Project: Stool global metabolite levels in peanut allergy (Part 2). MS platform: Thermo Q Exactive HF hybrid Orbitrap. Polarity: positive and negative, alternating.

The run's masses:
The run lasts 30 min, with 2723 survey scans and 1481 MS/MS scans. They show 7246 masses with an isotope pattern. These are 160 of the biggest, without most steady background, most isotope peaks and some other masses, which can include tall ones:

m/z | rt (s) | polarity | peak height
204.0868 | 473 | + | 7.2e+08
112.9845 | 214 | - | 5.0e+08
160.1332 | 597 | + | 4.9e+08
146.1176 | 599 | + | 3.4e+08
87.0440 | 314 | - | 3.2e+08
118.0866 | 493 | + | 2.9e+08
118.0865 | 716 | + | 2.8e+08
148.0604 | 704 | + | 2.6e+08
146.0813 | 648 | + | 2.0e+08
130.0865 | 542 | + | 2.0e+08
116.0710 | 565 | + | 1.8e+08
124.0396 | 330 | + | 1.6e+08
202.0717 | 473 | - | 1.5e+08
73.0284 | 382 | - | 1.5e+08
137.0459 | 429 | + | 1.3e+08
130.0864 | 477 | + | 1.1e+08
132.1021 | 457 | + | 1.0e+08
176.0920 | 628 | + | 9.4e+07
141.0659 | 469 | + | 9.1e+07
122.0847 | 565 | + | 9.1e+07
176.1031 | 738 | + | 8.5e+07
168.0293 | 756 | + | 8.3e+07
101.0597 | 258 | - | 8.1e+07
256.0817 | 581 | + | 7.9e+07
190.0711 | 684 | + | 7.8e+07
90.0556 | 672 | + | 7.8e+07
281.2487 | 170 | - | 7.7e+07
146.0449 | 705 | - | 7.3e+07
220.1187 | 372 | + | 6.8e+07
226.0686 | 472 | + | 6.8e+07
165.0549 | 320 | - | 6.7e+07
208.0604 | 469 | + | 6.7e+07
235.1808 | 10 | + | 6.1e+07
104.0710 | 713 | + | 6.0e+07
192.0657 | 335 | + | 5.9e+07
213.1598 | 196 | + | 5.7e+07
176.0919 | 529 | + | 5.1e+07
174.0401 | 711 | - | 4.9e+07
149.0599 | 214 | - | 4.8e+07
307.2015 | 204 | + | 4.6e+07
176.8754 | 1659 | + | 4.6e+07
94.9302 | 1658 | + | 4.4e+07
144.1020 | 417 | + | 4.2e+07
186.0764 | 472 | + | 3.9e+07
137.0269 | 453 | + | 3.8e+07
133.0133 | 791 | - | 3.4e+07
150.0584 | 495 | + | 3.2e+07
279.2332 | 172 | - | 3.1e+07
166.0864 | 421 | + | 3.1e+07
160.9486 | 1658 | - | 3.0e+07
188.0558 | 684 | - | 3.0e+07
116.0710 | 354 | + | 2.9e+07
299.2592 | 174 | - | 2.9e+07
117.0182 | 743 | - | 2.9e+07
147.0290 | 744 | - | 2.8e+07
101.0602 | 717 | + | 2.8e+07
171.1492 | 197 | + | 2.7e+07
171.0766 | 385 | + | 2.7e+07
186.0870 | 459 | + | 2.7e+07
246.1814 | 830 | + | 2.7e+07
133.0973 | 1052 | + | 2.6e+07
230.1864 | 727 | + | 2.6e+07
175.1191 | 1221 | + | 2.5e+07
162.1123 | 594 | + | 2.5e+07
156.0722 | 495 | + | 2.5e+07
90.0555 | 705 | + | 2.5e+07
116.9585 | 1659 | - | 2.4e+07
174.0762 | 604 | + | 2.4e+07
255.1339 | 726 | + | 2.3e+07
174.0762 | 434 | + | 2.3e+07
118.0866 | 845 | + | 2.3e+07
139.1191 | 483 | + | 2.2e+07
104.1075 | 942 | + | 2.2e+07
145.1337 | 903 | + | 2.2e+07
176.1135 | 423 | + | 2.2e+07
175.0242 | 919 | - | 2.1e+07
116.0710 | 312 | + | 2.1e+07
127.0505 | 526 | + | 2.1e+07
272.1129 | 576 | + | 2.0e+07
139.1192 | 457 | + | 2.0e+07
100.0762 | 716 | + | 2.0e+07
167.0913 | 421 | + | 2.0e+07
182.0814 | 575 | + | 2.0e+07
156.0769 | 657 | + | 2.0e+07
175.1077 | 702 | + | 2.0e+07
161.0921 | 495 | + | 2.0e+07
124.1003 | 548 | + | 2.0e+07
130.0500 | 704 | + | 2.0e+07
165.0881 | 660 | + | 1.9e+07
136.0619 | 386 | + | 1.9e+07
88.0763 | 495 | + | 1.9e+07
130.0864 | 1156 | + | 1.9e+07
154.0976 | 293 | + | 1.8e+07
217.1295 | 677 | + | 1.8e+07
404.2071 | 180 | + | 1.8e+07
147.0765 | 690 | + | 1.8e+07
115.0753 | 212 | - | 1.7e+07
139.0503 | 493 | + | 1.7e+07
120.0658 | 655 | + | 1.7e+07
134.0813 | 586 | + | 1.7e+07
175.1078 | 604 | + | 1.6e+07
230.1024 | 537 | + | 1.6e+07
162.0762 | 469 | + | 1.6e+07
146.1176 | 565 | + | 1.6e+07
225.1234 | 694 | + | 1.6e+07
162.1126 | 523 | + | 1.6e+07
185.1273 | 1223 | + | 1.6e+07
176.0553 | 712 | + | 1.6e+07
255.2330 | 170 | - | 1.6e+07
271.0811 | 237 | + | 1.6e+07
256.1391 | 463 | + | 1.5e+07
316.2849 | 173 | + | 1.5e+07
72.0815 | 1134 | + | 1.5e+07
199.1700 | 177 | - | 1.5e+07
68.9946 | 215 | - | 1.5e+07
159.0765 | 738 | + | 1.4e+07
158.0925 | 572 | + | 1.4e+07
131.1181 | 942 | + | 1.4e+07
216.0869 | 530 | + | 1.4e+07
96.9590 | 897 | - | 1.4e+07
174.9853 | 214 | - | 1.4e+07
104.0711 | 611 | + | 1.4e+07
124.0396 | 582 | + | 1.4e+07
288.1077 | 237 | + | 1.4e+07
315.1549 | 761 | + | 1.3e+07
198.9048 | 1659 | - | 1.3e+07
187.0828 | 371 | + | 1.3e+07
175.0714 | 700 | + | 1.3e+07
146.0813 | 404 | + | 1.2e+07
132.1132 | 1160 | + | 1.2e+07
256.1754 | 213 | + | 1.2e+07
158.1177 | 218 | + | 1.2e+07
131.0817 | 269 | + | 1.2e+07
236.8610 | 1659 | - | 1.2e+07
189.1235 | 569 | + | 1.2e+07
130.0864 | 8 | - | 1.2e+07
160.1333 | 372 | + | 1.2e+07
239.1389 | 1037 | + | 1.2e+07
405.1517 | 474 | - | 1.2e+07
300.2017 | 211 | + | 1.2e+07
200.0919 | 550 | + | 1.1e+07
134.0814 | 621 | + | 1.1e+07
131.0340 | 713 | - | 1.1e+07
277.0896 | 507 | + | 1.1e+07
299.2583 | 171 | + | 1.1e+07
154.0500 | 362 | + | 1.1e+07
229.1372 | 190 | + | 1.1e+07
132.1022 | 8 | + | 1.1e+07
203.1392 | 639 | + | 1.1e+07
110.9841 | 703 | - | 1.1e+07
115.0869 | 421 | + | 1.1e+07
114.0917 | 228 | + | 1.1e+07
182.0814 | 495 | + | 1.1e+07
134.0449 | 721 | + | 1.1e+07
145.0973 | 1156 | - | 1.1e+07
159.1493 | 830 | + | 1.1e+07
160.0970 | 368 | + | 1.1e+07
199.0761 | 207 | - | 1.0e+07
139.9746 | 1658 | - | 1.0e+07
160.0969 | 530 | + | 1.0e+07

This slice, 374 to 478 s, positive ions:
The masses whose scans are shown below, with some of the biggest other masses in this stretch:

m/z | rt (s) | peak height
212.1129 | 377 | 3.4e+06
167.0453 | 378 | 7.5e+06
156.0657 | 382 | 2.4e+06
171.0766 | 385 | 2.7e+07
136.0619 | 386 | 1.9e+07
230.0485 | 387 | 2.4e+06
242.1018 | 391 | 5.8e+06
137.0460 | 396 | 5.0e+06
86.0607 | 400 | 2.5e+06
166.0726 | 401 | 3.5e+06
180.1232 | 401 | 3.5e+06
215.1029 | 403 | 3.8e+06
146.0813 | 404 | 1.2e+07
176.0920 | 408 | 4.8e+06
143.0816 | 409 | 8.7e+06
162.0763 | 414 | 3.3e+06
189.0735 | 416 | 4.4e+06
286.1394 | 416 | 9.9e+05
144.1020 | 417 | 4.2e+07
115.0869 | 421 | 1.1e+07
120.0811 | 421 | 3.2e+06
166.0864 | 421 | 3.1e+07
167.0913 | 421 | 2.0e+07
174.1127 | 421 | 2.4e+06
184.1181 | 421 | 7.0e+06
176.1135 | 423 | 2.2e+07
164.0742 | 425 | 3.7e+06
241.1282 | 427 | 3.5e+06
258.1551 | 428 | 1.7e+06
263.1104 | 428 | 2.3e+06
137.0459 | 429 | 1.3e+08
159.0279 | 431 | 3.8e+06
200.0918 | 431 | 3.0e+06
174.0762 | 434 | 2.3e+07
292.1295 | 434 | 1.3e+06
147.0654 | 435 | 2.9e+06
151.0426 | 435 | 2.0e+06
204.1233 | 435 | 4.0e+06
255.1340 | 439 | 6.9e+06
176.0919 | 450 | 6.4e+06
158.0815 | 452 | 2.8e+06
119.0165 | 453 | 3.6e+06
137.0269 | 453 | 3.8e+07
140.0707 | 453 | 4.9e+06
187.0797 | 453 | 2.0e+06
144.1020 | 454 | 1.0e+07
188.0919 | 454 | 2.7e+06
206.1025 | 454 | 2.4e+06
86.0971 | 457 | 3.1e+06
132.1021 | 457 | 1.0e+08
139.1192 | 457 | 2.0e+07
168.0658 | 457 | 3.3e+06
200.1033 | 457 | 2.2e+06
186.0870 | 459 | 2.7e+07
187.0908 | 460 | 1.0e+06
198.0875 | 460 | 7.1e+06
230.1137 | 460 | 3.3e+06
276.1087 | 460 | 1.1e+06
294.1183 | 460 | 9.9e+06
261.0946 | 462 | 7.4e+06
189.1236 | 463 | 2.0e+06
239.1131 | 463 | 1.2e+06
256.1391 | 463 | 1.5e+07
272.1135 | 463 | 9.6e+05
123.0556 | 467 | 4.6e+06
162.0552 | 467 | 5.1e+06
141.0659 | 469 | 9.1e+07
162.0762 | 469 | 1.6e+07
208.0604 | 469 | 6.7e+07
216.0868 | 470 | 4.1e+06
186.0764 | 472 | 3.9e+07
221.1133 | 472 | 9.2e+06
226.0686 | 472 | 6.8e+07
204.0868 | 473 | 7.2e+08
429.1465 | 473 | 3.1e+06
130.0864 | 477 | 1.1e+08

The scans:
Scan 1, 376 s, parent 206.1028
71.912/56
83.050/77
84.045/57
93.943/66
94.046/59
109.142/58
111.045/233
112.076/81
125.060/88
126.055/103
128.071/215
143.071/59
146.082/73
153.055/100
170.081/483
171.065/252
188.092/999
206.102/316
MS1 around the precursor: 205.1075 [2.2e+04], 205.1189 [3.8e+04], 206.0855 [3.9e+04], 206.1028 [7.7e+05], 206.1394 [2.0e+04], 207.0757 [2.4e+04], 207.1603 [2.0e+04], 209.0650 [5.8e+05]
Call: Likely formula C8H15NO5 ([M+H]+, ion C8H16NO5+).
Peaks: m/z 83.050 C5H7O+ | m/z 84.045 C4H6NO+ | m/z 111.045 C6H7O2+ | m/z 112.076 C6H10NO+ (C2H6O4 lost) | m/z 125.060 C7H9O2+ | m/z 126.055 C6H8NO2+ | m/z 128.071 C6H10NO2+ (C2H6O3 lost) | m/z 143.071 C7H11O3+ (CH5NO2 lost) | m/z 146.082 C6H12NO3+ (C2H4O2 lost) | m/z 153.055 C8H9O3+ (2 H2O + NH3 lost) | m/z 170.081 C8H12NO3+ (2 H2O lost) | m/z 171.065 C8H11O4+ (H2O + NH3 lost) | m/z 188.092 C8H14NO4+ (H2O lost) | m/z 206.102 C8H16NO5+ precursor
Possible structures for C8H15NO5 [M+H]+ (probability): 2-(Acetylamino)-2,6-Dideoxy-Alpha-Galactopyranose, CC(=O)NC1C(O)OC(C)C(O)C1O: 0.15 | something else: 0.85

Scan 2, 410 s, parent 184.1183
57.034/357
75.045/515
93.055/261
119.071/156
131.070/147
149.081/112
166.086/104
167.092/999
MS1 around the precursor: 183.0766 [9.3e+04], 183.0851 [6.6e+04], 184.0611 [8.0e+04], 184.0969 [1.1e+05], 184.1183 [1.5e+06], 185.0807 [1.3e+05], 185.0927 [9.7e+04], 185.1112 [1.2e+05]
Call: Likely formula C6H14O5 ([M+NH4]+, ion C6H18NO5+). Class: Glycerolipids.
Peaks: m/z 57.034 C3H5O+ | m/z 75.045 C3H7O2+ | m/z 93.055 C3H9O3+ (C3H9NO2 lost) | m/z 119.071 C5H11O3+ | m/z 131.070 C6H11O3+ (2 H2O + NH3 lost) | m/z 149.081 C6H13O4+ (H2O + NH3 lost) | m/z 167.092 C6H15O5+ (NH3 lost)
Possible structures for C6H14O5 [M+NH4]+ (probability): Diglycerol, OCC(O)COCC(O)CO: 0.48 | something else: 0.52

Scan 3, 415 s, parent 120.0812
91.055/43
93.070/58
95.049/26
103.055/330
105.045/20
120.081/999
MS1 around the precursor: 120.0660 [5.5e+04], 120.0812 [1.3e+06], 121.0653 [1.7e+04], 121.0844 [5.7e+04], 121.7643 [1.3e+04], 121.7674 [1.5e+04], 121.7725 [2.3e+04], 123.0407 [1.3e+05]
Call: Level 2: Phenylethanolamine | C8H11NO | [M+H-H2O]+ | C(O)(CN)c1ccccc1 A positional isomer or stereoisomer could give the same spectrum. (Organonitrogen compounds).
Peaks: m/z 91.055 C7H7+ benzyl/tropylium | m/z 93.070 C7H9+ (HCN lost) | m/z 103.055 C8H7+ (NH3 lost) | m/z 120.081 C8H10N+ precursor

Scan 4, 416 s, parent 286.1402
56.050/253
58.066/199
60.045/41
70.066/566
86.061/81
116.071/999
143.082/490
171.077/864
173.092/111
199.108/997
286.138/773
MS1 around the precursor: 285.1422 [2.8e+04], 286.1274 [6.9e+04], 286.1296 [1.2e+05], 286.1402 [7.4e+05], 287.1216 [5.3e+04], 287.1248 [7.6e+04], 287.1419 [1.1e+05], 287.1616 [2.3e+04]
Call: Tentative formulas, best first: C12H20N3O5+ 0.67. If right, neutral C12H19N3O5, [M+H]+. If C12H20N3O5+: assigned ions: 199.108 C9H15N2O3+, 173.092 C7H13N2O3+, 171.077 C7H11N2O3+, 143.082 C6H11N2O2+, 116.071 C5H10NO2+, 86.061 C4H8NO+, 70.066 C4H8N+, 60.045 C2H6NO+, 58.066 C3H8N+, 56.050 C3H6N+.

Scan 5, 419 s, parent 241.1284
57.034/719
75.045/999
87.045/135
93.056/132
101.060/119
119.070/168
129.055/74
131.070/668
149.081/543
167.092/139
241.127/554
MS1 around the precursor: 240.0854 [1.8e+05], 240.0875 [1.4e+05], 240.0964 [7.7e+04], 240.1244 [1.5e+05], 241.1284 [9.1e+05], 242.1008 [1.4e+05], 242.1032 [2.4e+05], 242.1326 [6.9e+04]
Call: By mass alone: 167.092 C6H15O5+, 149.081 C6H13O4+, 119.070 C5H11O3+, 101.060 C5H9O2+.

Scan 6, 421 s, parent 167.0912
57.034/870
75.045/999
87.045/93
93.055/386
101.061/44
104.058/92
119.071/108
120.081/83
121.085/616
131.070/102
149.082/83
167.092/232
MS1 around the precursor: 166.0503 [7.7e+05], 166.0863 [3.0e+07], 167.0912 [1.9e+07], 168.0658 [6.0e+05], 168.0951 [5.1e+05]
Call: Elutes with scan 2, and the two masses fit one molecule, C6H14O5, as [M+NH4]+ there and [M+H]+ here. [M+H]+ of C6H14O5, probably Diglycerol, OCC(O)COCC(O)CO. Class: Glycerolipids.
Peaks: m/z 57.034 C3H5O+ | m/z 75.045 C3H7O2+ (C3H8O3 lost) | m/z 87.045 C4H7O2+ | m/z 93.055 C3H9O3+ (C3H6O2 lost) | m/z 101.061 C5H9O2+ | m/z 119.071 C5H11O3+ (CH4O2 lost) | m/z 131.070 C6H11O3+ (2 H2O lost) | m/z 149.082 C6H13O4+ (H2O lost) | m/z 167.092 C6H15O5+ precursor
Possible structures for C6H14O5 [M+H]+ (probability): Diglycerol, OCC(O)COCC(O)CO: 0.72 | something else: 0.28

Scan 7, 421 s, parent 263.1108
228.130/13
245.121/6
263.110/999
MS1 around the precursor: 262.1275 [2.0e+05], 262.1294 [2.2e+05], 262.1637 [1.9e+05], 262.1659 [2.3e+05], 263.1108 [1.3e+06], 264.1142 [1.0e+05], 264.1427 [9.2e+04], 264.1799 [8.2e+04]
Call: Ion formula C9H20NaO7+; adduct and structure open. Another ion of the same compound would help confirm this.

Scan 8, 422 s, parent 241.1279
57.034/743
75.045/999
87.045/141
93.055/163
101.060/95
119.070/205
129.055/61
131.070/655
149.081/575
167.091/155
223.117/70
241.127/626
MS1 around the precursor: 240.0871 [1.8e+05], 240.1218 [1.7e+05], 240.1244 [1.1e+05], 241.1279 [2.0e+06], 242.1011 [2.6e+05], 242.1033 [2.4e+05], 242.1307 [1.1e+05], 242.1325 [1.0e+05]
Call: Elutes with scan 7, and together they fit one molecule, C9H20O7, as [M+Na]+ there and [M+H]+ here. Going by this scan only: By mass alone: 149.081 C6H13O4+, 119.070 C5H11O3+, 101.060 C5H9O2+, 87.045 C4H7O2+.

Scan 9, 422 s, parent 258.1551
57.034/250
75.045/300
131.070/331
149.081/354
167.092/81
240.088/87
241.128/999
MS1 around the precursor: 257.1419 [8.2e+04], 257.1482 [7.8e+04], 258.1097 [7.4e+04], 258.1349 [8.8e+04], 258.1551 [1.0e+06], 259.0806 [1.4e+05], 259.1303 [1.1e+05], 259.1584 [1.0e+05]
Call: Comes out with scan 7, and together they fit one molecule, C9H20O7, as [M+Na]+ there and [M+NH4]+ here. That would make the ion C9H24NO7+.
Peaks: m/z 57.034 C3H5O+ | m/z 75.045 C3H7O2+ | m/z 131.070 C6H11O3+ | m/z 149.081 C6H13O4+ | m/z 167.092 C6H15O5+ (C3H9NO2 lost) | m/z 241.128 C9H21O7+ (NH3 lost)

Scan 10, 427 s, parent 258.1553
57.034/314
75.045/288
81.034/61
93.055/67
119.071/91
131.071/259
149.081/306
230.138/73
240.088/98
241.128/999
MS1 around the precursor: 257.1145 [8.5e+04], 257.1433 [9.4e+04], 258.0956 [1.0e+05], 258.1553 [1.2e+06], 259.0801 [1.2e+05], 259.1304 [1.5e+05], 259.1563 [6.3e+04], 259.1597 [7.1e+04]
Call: Comes out with scan 7, and together they fit one molecule, C9H20O7, as [M+Na]+ there and [M+NH4]+ here. That would make the ion C9H24NO7+.
Peaks: m/z 57.034 C3H5O+ | m/z 75.045 C3H7O2+ | m/z 81.034 C5H5O+ | m/z 93.055 C3H9O3+ | m/z 119.071 C5H11O3+ | m/z 131.071 C6H11O3+ | m/z 149.081 C6H13O4+ | m/z 241.128 C9H21O7+ (NH3 lost)

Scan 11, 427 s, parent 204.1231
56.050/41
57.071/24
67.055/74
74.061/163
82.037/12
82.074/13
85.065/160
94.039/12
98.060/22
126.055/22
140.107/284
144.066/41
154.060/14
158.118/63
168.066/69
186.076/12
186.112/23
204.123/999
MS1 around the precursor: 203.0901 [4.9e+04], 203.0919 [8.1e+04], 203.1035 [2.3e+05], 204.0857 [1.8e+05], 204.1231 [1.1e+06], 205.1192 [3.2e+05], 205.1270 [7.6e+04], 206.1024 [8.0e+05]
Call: Ion formula C9H18NO4+; adduct and structure open. Class: Carboxylic acids and derivatives.
Peaks: m/z 56.050 C3H6N+ | m/z 57.071 C4H9+ | m/z 67.055 C5H7+ | m/z 74.061 C3H8NO+ | m/z 85.065 C5H9O+ | m/z 98.060 C5H8NO+ | m/z 126.055 C6H8NO2+ | m/z 140.107 C8H14NO+ (CH2O2 + H2O lost) | m/z 144.066 C6H10NO3+ (C3H8O lost) | m/z 158.118 C8H16NO2+ (CH2O2 lost) | m/z 186.112 C9H16NO3+ (H2O lost) | m/z 204.123 C9H18NO4+ precursor

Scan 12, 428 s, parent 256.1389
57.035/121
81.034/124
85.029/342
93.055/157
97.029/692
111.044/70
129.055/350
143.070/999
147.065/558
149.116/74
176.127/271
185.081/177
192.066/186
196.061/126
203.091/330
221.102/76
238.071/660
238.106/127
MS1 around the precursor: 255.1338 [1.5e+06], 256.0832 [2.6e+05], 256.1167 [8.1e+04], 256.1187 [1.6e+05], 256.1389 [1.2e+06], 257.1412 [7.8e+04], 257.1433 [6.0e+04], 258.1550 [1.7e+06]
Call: Likely formula C9H18O7 ([M+NH4]+, ion C9H22NO7+). This scan alone may not settle the call.
Peaks: m/z 57.035 C3H5O+ | m/z 81.034 C5H5O+ | m/z 85.029 C4H5O2+ | m/z 93.055 C3H9O3+ | m/z 97.029 C5H5O2+ | m/z 111.044 C6H7O2+ | m/z 129.055 C6H9O3+ | m/z 143.070 C7H11O3+ | m/z 147.065 C6H11O4+ | m/z 185.081 C9H13O4+ | m/z 203.091 C9H15O5+ (2 H2O + NH3 lost) | m/z 221.102 C9H17O6+ (H2O + NH3 lost)
Possible structures for C9H18O7 [M+NH4]+ (probability): 3,4,5,6-tetrahydroxy-2-(2-hydroxypropoxy)hexanal, CC(O)COC(C=O)C(O)C(O)C(O)CO: 0.19 | 2,4,5,6-tetrahydroxy-3-(3-hydroxypropoxy)hexanal, O=CC(O)C(OCCCO)C(O)C(O)CO: 0.06 | something else: 0.75

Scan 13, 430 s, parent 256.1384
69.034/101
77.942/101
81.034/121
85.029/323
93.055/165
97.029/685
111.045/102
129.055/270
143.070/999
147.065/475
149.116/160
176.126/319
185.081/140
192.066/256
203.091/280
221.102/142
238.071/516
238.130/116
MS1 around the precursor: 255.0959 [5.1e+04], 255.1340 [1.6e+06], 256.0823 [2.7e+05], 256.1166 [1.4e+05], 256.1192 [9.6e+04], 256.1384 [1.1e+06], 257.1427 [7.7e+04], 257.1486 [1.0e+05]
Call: Likely formula C9H18O7 ([M+NH4]+, ion C9H22NO7+). This scan alone may not settle the call.
Peaks: m/z 69.034 C4H5O+ | m/z 81.034 C5H5O+ | m/z 85.029 C4H5O2+ | m/z 93.055 C3H9O3+ | m/z 97.029 C5H5O2+ | m/z 111.045 C6H7O2+ | m/z 129.055 C6H9O3+ | m/z 143.070 C7H11O3+ | m/z 147.065 C6H11O4+ | m/z 185.081 C9H13O4+ | m/z 203.091 C9H15O5+ (2 H2O + NH3 lost) | m/z 221.102 C9H17O6+ (H2O + NH3 lost) | m/z 238.130 C9H20NO6+ (H2O lost)
Possible structures for C9H18O7 [M+NH4]+ (probability): 3,4,5,6-tetrahydroxy-2-(2-hydroxypropoxy)hexanal, CC(O)COC(C=O)C(O)C(O)C(O)CO: 0.17 | 2,4,5,6-tetrahydroxy-3-(3-hydroxypropoxy)hexanal, O=CC(O)C(OCCCO)C(O)C(O)CO: 0.06 | something else: 0.77

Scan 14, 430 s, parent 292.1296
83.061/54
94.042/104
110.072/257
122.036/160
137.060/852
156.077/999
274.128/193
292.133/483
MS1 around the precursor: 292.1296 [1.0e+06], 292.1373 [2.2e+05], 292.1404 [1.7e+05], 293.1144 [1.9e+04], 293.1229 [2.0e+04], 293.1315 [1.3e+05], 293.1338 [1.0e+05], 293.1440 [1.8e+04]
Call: [M+H]+ of C14H17N3O4; probably COc1cc(CNC(Cc2cnc[nH]2)C(=O)O)ccc1O or a near isomer. Class: Carboxylic acids and derivatives.
Peaks: m/z 83.061 C4H7N2+ | m/z 94.042 C6H6O+• | m/z 110.072 C5H8N3+ | m/z 122.036 C7H6O2+• | m/z 137.060 C8H9O2+ | m/z 156.077 C6H10N3O2+ | m/z 292.133 C14H18N3O4+ precursor
Possible structures for C14H17N3O4 [M+H]+ (probability): COc1cc(CNC(Cc2cnc[nH]2)C(=O)O)ccc1O: 0.11 | something else: 0.89

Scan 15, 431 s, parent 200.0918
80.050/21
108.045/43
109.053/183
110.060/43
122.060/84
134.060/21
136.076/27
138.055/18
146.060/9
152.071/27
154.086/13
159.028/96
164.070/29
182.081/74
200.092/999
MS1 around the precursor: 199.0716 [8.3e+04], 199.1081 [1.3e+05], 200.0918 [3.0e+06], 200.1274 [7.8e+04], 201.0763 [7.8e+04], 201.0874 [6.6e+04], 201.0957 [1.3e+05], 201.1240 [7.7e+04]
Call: Likely formula C9H13NO4 ([M+H]+, ion C9H14NO4+).
Peaks: m/z 80.050 C5H6N+ | m/z 108.045 C6H6NO+ (C3H8O3 lost) | m/z 109.053 C6H7NO+• | m/z 110.060 C6H8NO+ (C3H6O3 lost) | m/z 122.060 C7H8NO+ (C2H6O3 lost) | m/z 134.060 C8H8NO+ | m/z 136.076 C8H10NO+ (CH2O2 + H2O lost) | m/z 138.055 C7H8NO2+ (C2H6O2 lost) | m/z 146.060 C9H8NO+ (3 H2O lost) | m/z 152.071 C8H10NO2+ (CH4O2 lost) | m/z 154.086 C8H12NO2+ (CH2O2 lost) | m/z 164.070 C9H10NO2+ (2 H2O lost) | m/z 182.081 C9H12NO3+ (H2O lost) | m/z 200.092 C9H14NO4+ precursor

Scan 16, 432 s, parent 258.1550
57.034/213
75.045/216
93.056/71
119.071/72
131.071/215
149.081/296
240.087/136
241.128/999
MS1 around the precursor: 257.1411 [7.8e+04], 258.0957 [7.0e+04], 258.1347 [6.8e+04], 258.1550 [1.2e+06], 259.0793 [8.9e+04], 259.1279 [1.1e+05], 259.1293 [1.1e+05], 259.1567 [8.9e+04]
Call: Appears at about the same time as scan 7, and the two masses fit one molecule, C9H20O7, as [M+Na]+ there and [M+NH4]+ here. That would make the ion C9H24NO7+.
Peaks: m/z 57.034 C3H5O+ | m/z 75.045 C3H7O2+ | m/z 93.056 C3H9O3+ | m/z 119.071 C5H11O3+ | m/z 131.071 C6H11O3+ | m/z 149.081 C6H13O4+ | m/z 241.128 C9H21O7+ (NH3 lost)

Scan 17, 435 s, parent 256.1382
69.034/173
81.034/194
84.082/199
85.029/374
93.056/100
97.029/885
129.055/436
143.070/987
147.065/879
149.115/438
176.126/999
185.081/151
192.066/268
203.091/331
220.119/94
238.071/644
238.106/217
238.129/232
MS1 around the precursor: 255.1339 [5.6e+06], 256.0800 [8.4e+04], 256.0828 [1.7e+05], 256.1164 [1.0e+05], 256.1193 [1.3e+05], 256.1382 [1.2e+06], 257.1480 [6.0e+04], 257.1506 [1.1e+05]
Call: Ion formula probably C9H22NO7+. This scan alone may not settle the call.
Peaks: m/z 69.034 C4H5O+ | m/z 81.034 C5H5O+ | m/z 85.029 C4H5O2+ | m/z 93.056 C3H9O3+ | m/z 97.029 C5H5O2+ | m/z 129.055 C6H9O3+ | m/z 143.070 C7H11O3+ | m/z 147.065 C6H11O4+ | m/z 185.081 C9H13O4+ | m/z 203.091 C9H15O5+ (2 H2O + NH3 lost) | m/z 220.119 C9H18NO5+ (2 H2O lost) | m/z 238.129 C9H20NO6+ (H2O lost)

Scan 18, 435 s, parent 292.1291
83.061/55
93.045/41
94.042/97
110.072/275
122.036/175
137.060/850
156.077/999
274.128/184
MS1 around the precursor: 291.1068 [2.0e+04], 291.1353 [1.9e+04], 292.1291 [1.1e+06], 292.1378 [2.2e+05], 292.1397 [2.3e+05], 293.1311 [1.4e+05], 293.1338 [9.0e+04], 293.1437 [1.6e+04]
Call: [M+H]+ of C14H17N3O4; probably COc1cc(CNC(Cc2cnc[nH]2)C(=O)O)ccc1O or a near isomer. Class: Carboxylic acids and derivatives.
Peaks: m/z 83.061 C4H7N2+ | m/z 93.045 C5H5N2+ | m/z 110.072 C5H8N3+ | m/z 122.036 C7H6O2+• | m/z 137.060 C8H9O2+ | m/z 156.077 C6H10N3O2+
Possible structures for C14H17N3O4 [M+H]+ (probability): COc1cc(CNC(Cc2cnc[nH]2)C(=O)O)ccc1O: 0.11 | something else: 0.89

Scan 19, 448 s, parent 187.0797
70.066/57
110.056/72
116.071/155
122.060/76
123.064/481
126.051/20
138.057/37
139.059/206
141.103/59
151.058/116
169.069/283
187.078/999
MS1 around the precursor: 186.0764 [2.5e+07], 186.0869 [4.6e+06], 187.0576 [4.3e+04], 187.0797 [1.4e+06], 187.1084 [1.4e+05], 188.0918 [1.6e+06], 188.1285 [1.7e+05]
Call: Ion formula probably C8H12NO4+. The selected precursor is its M+1 isotope peak.

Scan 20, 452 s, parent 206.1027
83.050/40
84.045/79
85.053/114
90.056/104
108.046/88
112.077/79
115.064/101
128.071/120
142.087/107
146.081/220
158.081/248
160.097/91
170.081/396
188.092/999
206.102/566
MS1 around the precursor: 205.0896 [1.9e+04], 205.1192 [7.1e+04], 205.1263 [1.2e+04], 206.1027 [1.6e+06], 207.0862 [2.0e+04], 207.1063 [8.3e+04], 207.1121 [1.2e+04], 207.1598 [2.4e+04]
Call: Likely formula C8H15NO5 ([M+H]+, ion C8H16NO5+).
Peaks: m/z 83.050 C5H7O+ | m/z 84.045 C4H6NO+ | m/z 90.056 C3H8NO2+ | m/z 108.046 C6H6NO+ | m/z 112.077 C6H10NO+ (C2H6O4 lost) | m/z 128.071 C6H10NO2+ (C2H6O3 lost) | m/z 142.087 C7H12NO2+ (CH2O2 + H2O lost) | m/z 146.081 C6H12NO3+ (C2H4O2 lost) | m/z 158.081 C7H12NO3+ (CH4O2 lost) | m/z 160.097 C7H14NO3+ (CH2O2 lost) | m/z 170.081 C8H12NO3+ (2 H2O lost) | m/z 188.092 C8H14NO4+ (H2O lost) | m/z 206.102 C8H16NO5+ precursor
Possible structures for C8H15NO5 [M+H]+ (probability): CC(C(O)O)N1CC(O)CC1C(=O)O: 0.46 | 1-Deoxy-N-acetylglucosamine, CC(=O)NC1COC(CO)C(O)C1O: 0.04 | something else: 0.50

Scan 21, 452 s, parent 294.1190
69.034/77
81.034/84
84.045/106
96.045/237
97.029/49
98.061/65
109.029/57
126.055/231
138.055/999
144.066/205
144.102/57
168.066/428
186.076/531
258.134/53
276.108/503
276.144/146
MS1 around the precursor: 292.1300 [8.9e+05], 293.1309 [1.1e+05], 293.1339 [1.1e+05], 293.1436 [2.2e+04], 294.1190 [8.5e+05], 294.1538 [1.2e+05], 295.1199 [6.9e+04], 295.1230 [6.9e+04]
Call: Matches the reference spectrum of N-Acetylmuramic Acid. Formula C11H19NO8, ion [M+H]+, structure CC(=O)NC1C(O)OC(CO)C(O)C1OC(C)C(=O)O. Belongs to Organic oxygen compounds / Organooxygen compounds.
Peaks: m/z 81.034 C5H5O+ | m/z 84.045 C4H6NO+ | m/z 96.045 C5H6NO+ | m/z 98.061 C5H8NO+ | m/z 126.055 C6H8NO2+ | m/z 138.055 C7H8NO2+ | m/z 144.066 C6H10NO3+ | m/z 168.066 C8H10NO3+ | m/z 186.076 C8H12NO4+ | m/z 276.108 C11H18NO7+ (H2O lost)

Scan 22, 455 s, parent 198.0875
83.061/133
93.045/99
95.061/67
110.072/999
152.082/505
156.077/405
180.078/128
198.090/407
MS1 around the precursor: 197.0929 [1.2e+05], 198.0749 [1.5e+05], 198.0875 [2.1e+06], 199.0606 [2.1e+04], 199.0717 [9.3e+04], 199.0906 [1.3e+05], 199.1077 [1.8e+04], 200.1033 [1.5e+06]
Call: N-Acetylhistidine, C8H11N3O3, [M+H]+, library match (level 2). SMILES CC(=O)NC(Cc1cnc[nH]1)C(=O)O No standard was run, so an isomer is possible. Belongs to Organic acids and derivatives / Carboxylic acids and derivatives.
Peaks: m/z 83.061 C4H7N2+ (*Cc1cnc[nH]1) | m/z 93.045 C5H5N2+ | m/z 95.061 C5H7N2+ | m/z 110.072 C5H8N3+ histidine immonium | m/z 152.082 C7H10N3O+ (CH2O2 lost) | m/z 156.077 C6H10N3O2+ (C2H2O lost)

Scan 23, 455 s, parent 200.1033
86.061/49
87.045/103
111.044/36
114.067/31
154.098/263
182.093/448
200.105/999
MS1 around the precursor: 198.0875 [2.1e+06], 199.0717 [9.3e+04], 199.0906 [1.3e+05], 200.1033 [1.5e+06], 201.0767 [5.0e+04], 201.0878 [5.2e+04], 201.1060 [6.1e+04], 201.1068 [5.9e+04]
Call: Likely formula C8H13N3O3 ([M+H]+, ion C8H14N3O3+). Class: Carboxylic acids and derivatives.
Peaks: m/z 86.061 C4H8NO+ | m/z 87.045 C4H7O2+ | m/z 111.044 C6H7O2+ (C2H7N3O lost) | m/z 114.067 C4H8N3O+ (C4H6O2 lost) | m/z 154.098 C7H12N3O+ (CH2O2 lost) | m/z 182.093 C8H12N3O2+ (H2O lost) | m/z 200.105 C8H14N3O3+ precursor
Possible structures for C8H13N3O3 [M+H]+ (probability): 4-(2-imino-3-methyl-5-oxoimidazolidin-1-yl)butanoic acid, CN1CC(=O)N(CCCC(=O)O)C1=N: 0.19 | CN1CC(=O)NC1=NCCCC(=O)O (in silico): 0.03 | something else: 0.78

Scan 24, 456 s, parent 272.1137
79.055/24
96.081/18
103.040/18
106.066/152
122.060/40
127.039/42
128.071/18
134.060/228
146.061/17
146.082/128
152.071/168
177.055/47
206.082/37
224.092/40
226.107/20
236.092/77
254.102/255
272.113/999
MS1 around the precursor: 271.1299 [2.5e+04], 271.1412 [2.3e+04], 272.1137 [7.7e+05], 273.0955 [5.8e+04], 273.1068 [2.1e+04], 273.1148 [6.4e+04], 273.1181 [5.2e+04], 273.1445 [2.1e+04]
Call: Ion formula probably C12H18NO6+.
Peaks: m/z 79.055 C6H7+ | m/z 96.081 C6H10N+ | m/z 103.040 C4H7O3+ | m/z 106.066 C7H8N+ | m/z 122.060 C7H8NO+ | m/z 127.039 C6H7O3+ | m/z 128.071 C6H10NO2+ | m/z 134.060 C8H8NO+ | m/z 146.061 C9H8NO+ | m/z 146.082 C6H12NO3+ | m/z 152.071 C8H10NO2+ | m/z 177.055 C10H9O3+ | m/z 206.082 C11H12NO3+ | m/z 224.092 C11H14NO4+ (CH4O2 lost) | m/z 226.107 C11H16NO4+ (CH2O2 lost) | m/z 236.092 C12H14NO4+ (2 H2O lost) | m/z 254.102 C12H16NO5+ (H2O lost) | m/z 272.113 C12H18NO6+ precursor

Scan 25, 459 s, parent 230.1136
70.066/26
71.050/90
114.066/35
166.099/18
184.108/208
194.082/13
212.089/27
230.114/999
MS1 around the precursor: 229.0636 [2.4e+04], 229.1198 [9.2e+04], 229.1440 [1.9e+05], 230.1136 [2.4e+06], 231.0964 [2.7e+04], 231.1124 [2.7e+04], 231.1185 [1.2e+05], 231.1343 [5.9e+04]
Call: Likely formula C9H15N3O4 ([M+H]+, ion C9H16N3O4+). Class: Carboxylic acids and derivatives.
Peaks: m/z 70.066 C4H8N+ | m/z 71.050 C4H7O+ | m/z 114.066 C4H8N3O+ | m/z 166.099 C8H12N3O+ (CH2O2 + H2O lost) | m/z 184.108 C8H14N3O2+ (CH2O2 lost) | m/z 230.114 C9H16N3O4+ precursor

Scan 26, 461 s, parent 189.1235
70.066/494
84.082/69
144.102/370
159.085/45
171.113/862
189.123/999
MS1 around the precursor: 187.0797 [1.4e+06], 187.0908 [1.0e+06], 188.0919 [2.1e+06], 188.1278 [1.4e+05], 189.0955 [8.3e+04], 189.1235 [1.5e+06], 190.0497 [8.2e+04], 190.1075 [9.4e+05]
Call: Likely formula C8H16N2O3 ([M+H]+, ion C8H17N2O3+). Class: Carboxylic acids and derivatives.
Peaks: m/z 70.066 C4H8N+ | m/z 84.082 C5H10N+ | m/z 144.102 C7H14NO2+ (CH3NO lost) | m/z 171.113 C8H15N2O2+ (H2O lost) | m/z 189.123 C8H17N2O3+ precursor

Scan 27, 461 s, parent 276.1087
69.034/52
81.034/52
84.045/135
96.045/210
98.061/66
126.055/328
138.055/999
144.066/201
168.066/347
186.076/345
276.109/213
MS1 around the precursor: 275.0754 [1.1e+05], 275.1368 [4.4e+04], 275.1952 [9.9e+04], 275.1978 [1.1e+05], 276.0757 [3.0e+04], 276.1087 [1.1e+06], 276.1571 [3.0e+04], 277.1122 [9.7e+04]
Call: Appears at about the same time as scan 21, and the two masses fit one molecule, C11H19NO8, as [M+H]+ there and [M+H-H2O]+ here. [M+H-H2O]+ of C11H19NO8; probably N-Acetylmuramic Acid, CC(=O)NC1C(O)OC(CO)C(O)C1OC(C)C(=O)O or a near isomer. Class: Organooxygen compounds.
Peaks: m/z 69.034 C4H5O+ | m/z 81.034 C5H5O+ | m/z 84.045 C4H6NO+ | m/z 96.045 C5H6NO+ | m/z 98.061 C5H8NO+ | m/z 126.055 C6H8NO2+ | m/z 138.055 C7H8NO2+ | m/z 144.066 C6H10NO3+ | m/z 168.066 C8H10NO3+ | m/z 186.076 C8H12NO4+ (C3H6O3 lost) | m/z 276.109 C11H18NO7+ precursor
Possible structures (probability): N-Acetylmuramic Acid, CC(=O)NC1C(O)OC(CO)C(O)C1OC(C)C(=O)O as [M+H-H2O]+: 0.41 | CC(O)=NC1C2OCC(O2)C(O)C1OC(C)C(=O)O as [M+H]+: 0.13 | something else: 0.46

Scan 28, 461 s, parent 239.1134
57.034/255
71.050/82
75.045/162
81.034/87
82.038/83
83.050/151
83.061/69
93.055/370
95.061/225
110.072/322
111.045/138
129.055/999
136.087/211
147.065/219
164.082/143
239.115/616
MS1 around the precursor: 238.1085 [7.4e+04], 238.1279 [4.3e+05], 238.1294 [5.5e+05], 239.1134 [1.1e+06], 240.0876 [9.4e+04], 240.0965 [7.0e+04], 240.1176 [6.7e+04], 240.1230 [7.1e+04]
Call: This mass peaks at the same time as that of scan 12, and the two masses fit one molecule, C9H18O7, as [M+NH4]+ there and [M+H]+ here. Without that clue: Losses from the precursor: C2H5NO2 to 164.082, C5H7NO3 to 110.072, C6H10O4 to 93.055. By mass alone: 164.082 C8H10N3O+, 147.065 C6H11O4+, 136.087 C7H10N3+, 110.072 C5H8N3+, 95.061 C5H7N2+, 93.055 C3H9O3+, 83.061 C4H7N2+. Tentative formulas, best first: C10H15N4O3+ 0.09.

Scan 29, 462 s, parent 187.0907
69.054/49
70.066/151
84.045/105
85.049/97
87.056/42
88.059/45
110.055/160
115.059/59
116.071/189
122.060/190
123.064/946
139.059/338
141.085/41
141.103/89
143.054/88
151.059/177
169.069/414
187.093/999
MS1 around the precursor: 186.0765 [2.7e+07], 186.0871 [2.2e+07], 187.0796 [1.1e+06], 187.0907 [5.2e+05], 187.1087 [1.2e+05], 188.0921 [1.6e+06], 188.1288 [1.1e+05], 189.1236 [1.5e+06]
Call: By mass alone: 141.103 C7H13N2O+. The spectrum may be mixed.

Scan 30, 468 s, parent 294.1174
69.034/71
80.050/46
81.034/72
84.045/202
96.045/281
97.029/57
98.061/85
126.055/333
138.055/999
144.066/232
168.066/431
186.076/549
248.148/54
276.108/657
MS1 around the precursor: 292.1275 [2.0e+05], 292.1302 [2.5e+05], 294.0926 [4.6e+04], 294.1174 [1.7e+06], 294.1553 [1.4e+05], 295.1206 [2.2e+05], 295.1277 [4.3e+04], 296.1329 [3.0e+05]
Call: Level 2: N-Acetylmuramic Acid | C11H19NO8 | [M+H]+ | CC(=O)NC1C(O)OC(CO)C(O)C1OC(C)C(=O)O. Class: Organooxygen compounds.
Peaks: m/z 80.050 C5H6N+ | m/z 81.034 C5H5O+ | m/z 84.045 C4H6NO+ | m/z 96.045 C5H6NO+ | m/z 97.029 C5H5O2+ | m/z 98.061 C5H8NO+ | m/z 126.055 C6H8NO2+ | m/z 138.055 C7H8NO2+ | m/z 144.066 C6H10NO3+ | m/z 168.066 C8H10NO3+ | m/z 186.076 C8H12NO4+ | m/z 276.108 C11H18NO7+ (H2O lost)

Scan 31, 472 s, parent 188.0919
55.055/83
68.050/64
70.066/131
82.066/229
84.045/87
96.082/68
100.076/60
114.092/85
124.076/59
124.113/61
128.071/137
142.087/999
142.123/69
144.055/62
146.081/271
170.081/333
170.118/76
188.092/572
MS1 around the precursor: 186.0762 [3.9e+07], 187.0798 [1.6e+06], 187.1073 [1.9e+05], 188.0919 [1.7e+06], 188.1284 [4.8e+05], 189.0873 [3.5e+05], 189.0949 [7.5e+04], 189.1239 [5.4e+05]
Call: Likely formula C8H13NO4 ([M+H]+, ion C8H14NO4+). Class: Carboxylic acids and derivatives.
Peaks: m/z 55.055 C4H7+ | m/z 68.050 C4H6N+ | m/z 70.066 C4H8N+ | m/z 82.066 C5H8N+ | m/z 84.045 C4H6NO+ | m/z 96.082 C6H10N+ (C2H4O4 lost) | m/z 100.076 C5H10NO+ (C3H4O3 lost) | m/z 114.092 C6H12NO+ (C2H2O3 lost) | m/z 124.076 C7H10NO+ (CH2O2 + H2O lost) | m/z 128.071 C6H10NO2+ (C2H4O2 lost) | m/z 142.087 C7H12NO2+ (CH2O2 lost) | m/z 146.081 C6H12NO3+ (C2H2O lost) | m/z 170.081 C8H12NO3+ (H2O lost) | m/z 188.092 C8H14NO4+ precursor

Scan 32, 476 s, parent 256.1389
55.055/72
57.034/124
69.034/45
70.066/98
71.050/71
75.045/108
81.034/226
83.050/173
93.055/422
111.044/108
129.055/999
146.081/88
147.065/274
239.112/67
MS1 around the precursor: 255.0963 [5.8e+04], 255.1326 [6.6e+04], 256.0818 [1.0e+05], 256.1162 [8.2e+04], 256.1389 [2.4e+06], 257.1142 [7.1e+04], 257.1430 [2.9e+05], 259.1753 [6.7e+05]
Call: Likely formula C9H18O7 ([M+NH4]+, ion C9H22NO7+).
Peaks: m/z 55.055 C4H7+ | m/z 57.034 C3H5O+ | m/z 69.034 C4H5O+ | m/z 71.050 C4H7O+ | m/z 75.045 C3H7O2+ | m/z 81.034 C5H5O+ | m/z 83.050 C5H7O+ | m/z 93.055 C3H9O3+ | m/z 111.044 C6H7O2+ | m/z 129.055 C6H9O3+ | m/z 147.065 C6H11O4+

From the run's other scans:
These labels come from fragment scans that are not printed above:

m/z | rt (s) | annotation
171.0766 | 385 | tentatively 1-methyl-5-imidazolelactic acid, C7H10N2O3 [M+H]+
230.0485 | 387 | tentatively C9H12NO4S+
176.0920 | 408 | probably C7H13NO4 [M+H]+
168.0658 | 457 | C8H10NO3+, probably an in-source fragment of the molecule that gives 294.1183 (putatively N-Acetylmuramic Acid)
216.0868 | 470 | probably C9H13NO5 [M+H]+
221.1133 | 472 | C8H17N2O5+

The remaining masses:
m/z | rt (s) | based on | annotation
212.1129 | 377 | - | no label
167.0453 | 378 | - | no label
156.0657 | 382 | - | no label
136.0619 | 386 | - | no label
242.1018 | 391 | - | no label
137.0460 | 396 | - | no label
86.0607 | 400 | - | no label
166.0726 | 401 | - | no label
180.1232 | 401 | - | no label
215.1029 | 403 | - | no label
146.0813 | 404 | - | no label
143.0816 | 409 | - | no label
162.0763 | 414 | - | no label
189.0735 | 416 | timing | probably [M+Na]+ of the molecule that gives 167.0913 (likely Diglycerol)
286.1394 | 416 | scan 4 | no label
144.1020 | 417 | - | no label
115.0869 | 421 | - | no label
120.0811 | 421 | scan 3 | putatively Phenylethanolamine, C8H11NO [M+H-H2O]+
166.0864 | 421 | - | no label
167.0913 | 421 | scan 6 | likely Diglycerol, C6H14O5 [M+H]+
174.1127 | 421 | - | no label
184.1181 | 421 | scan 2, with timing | probably [M+NH4]+ of the molecule that gives 167.0913 (likely Diglycerol)
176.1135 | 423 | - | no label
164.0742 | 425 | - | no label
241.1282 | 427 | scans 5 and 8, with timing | probably [M+H]+ of the molecule that gives 258.1551 (C9H20O7)
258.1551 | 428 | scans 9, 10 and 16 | probably C9H20O7 [M+NH4]+
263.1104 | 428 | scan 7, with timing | probably [M+Na]+ of the molecule that gives 258.1551 (C9H20O7)
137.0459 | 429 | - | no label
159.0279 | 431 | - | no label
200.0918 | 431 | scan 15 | probably C9H13NO4 [M+H]+
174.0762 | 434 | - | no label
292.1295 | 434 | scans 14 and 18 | likely COc1cc(CNC(Cc2cnc[nH]2)C(=O)O)ccc1O or an isomer, C14H17N3O4 [M+H]+
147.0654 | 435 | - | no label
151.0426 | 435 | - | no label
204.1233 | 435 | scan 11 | C9H18NO4+
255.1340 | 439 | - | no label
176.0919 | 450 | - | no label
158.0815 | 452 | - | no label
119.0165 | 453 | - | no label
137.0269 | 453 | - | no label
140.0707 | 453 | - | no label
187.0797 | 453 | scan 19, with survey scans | probably an isotope peak of 186.0764
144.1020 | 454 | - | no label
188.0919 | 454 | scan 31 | probably C8H13NO4 [M+H]+
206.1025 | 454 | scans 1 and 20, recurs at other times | probably C8H15NO5 [M+H]+ (perhaps background, or a peak's tail)
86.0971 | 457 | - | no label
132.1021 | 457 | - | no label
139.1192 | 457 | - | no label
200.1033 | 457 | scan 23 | probably C8H13N3O3 [M+H]+
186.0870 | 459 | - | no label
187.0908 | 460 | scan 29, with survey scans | probably an isotope peak of 186.0870
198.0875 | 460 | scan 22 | putatively N-Acetylhistidine, C8H11N3O3 [M+H]+
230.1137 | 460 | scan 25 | probably C9H15N3O4 [M+H]+
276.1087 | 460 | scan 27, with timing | probably [M+H-H2O]+ of the molecule that gives 294.1183 (putatively N-Acetylmuramic Acid)
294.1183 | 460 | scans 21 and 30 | putatively N-Acetylmuramic Acid, C11H19NO8 [M+H]+
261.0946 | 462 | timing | probably [M+Na]+ of the molecule that gives 256.1391 (C9H18O7)
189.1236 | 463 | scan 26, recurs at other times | probably C8H16N2O3 [M+H]+ (perhaps background, or a peak's tail)
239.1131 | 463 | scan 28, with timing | probably [M+H]+ of the molecule that gives 256.1391 (C9H18O7)
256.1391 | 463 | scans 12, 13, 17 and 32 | probably C9H18O7 [M+NH4]+
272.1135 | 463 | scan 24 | tentatively C12H18NO6+, in a PEG-type series, so probably a contaminant
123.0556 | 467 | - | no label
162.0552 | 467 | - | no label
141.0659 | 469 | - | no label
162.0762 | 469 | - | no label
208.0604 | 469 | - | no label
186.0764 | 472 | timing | probably [M+H-H2O]+ of the molecule that gives 221.1133 (C8H13NO5)
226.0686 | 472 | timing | probably [M+Na]+ of the molecule that gives 221.1133 (C8H13NO5)
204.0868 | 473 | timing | probably [M+H]+ of the molecule that gives 221.1133 (C8H13NO5)
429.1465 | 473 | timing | probably [2M+Na]+ of the molecule that gives 221.1133 (C8H13NO5)
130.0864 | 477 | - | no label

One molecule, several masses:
- At 421 s, 3 masses probably come from one molecule, likely Diglycerol (C6H14O5): 167.0913 [M+H]+, 189.0735 [M+Na]+ and 184.1181 [M+NH4]+.
- At 428 s, 3 masses probably come from one molecule, C9H20O7: 258.1551 [M+NH4]+, 241.1282 [M+H]+ and 263.1104 [M+Na]+.
- At 460 s, 3 masses probably come from one molecule, putatively N-Acetylmuramic Acid (C11H19NO8): 294.1183 [M+H]+, 276.1087 [M+H-H2O]+ and 168.0658 fragment.
- At 463 s, 3 masses probably come from one molecule, C9H18O7: 256.1391 [M+NH4]+, 239.1131 [M+H]+ and 261.0946 [M+Na]+.
- At 472 s, 5 masses probably come from one molecule, C8H13NO5: 221.1133 [M+NH4]+, 204.0868 [M+H]+, 226.0686 [M+Na]+, 186.0764 [M+H-H2O]+ and 429.1465 [2M+Na]+.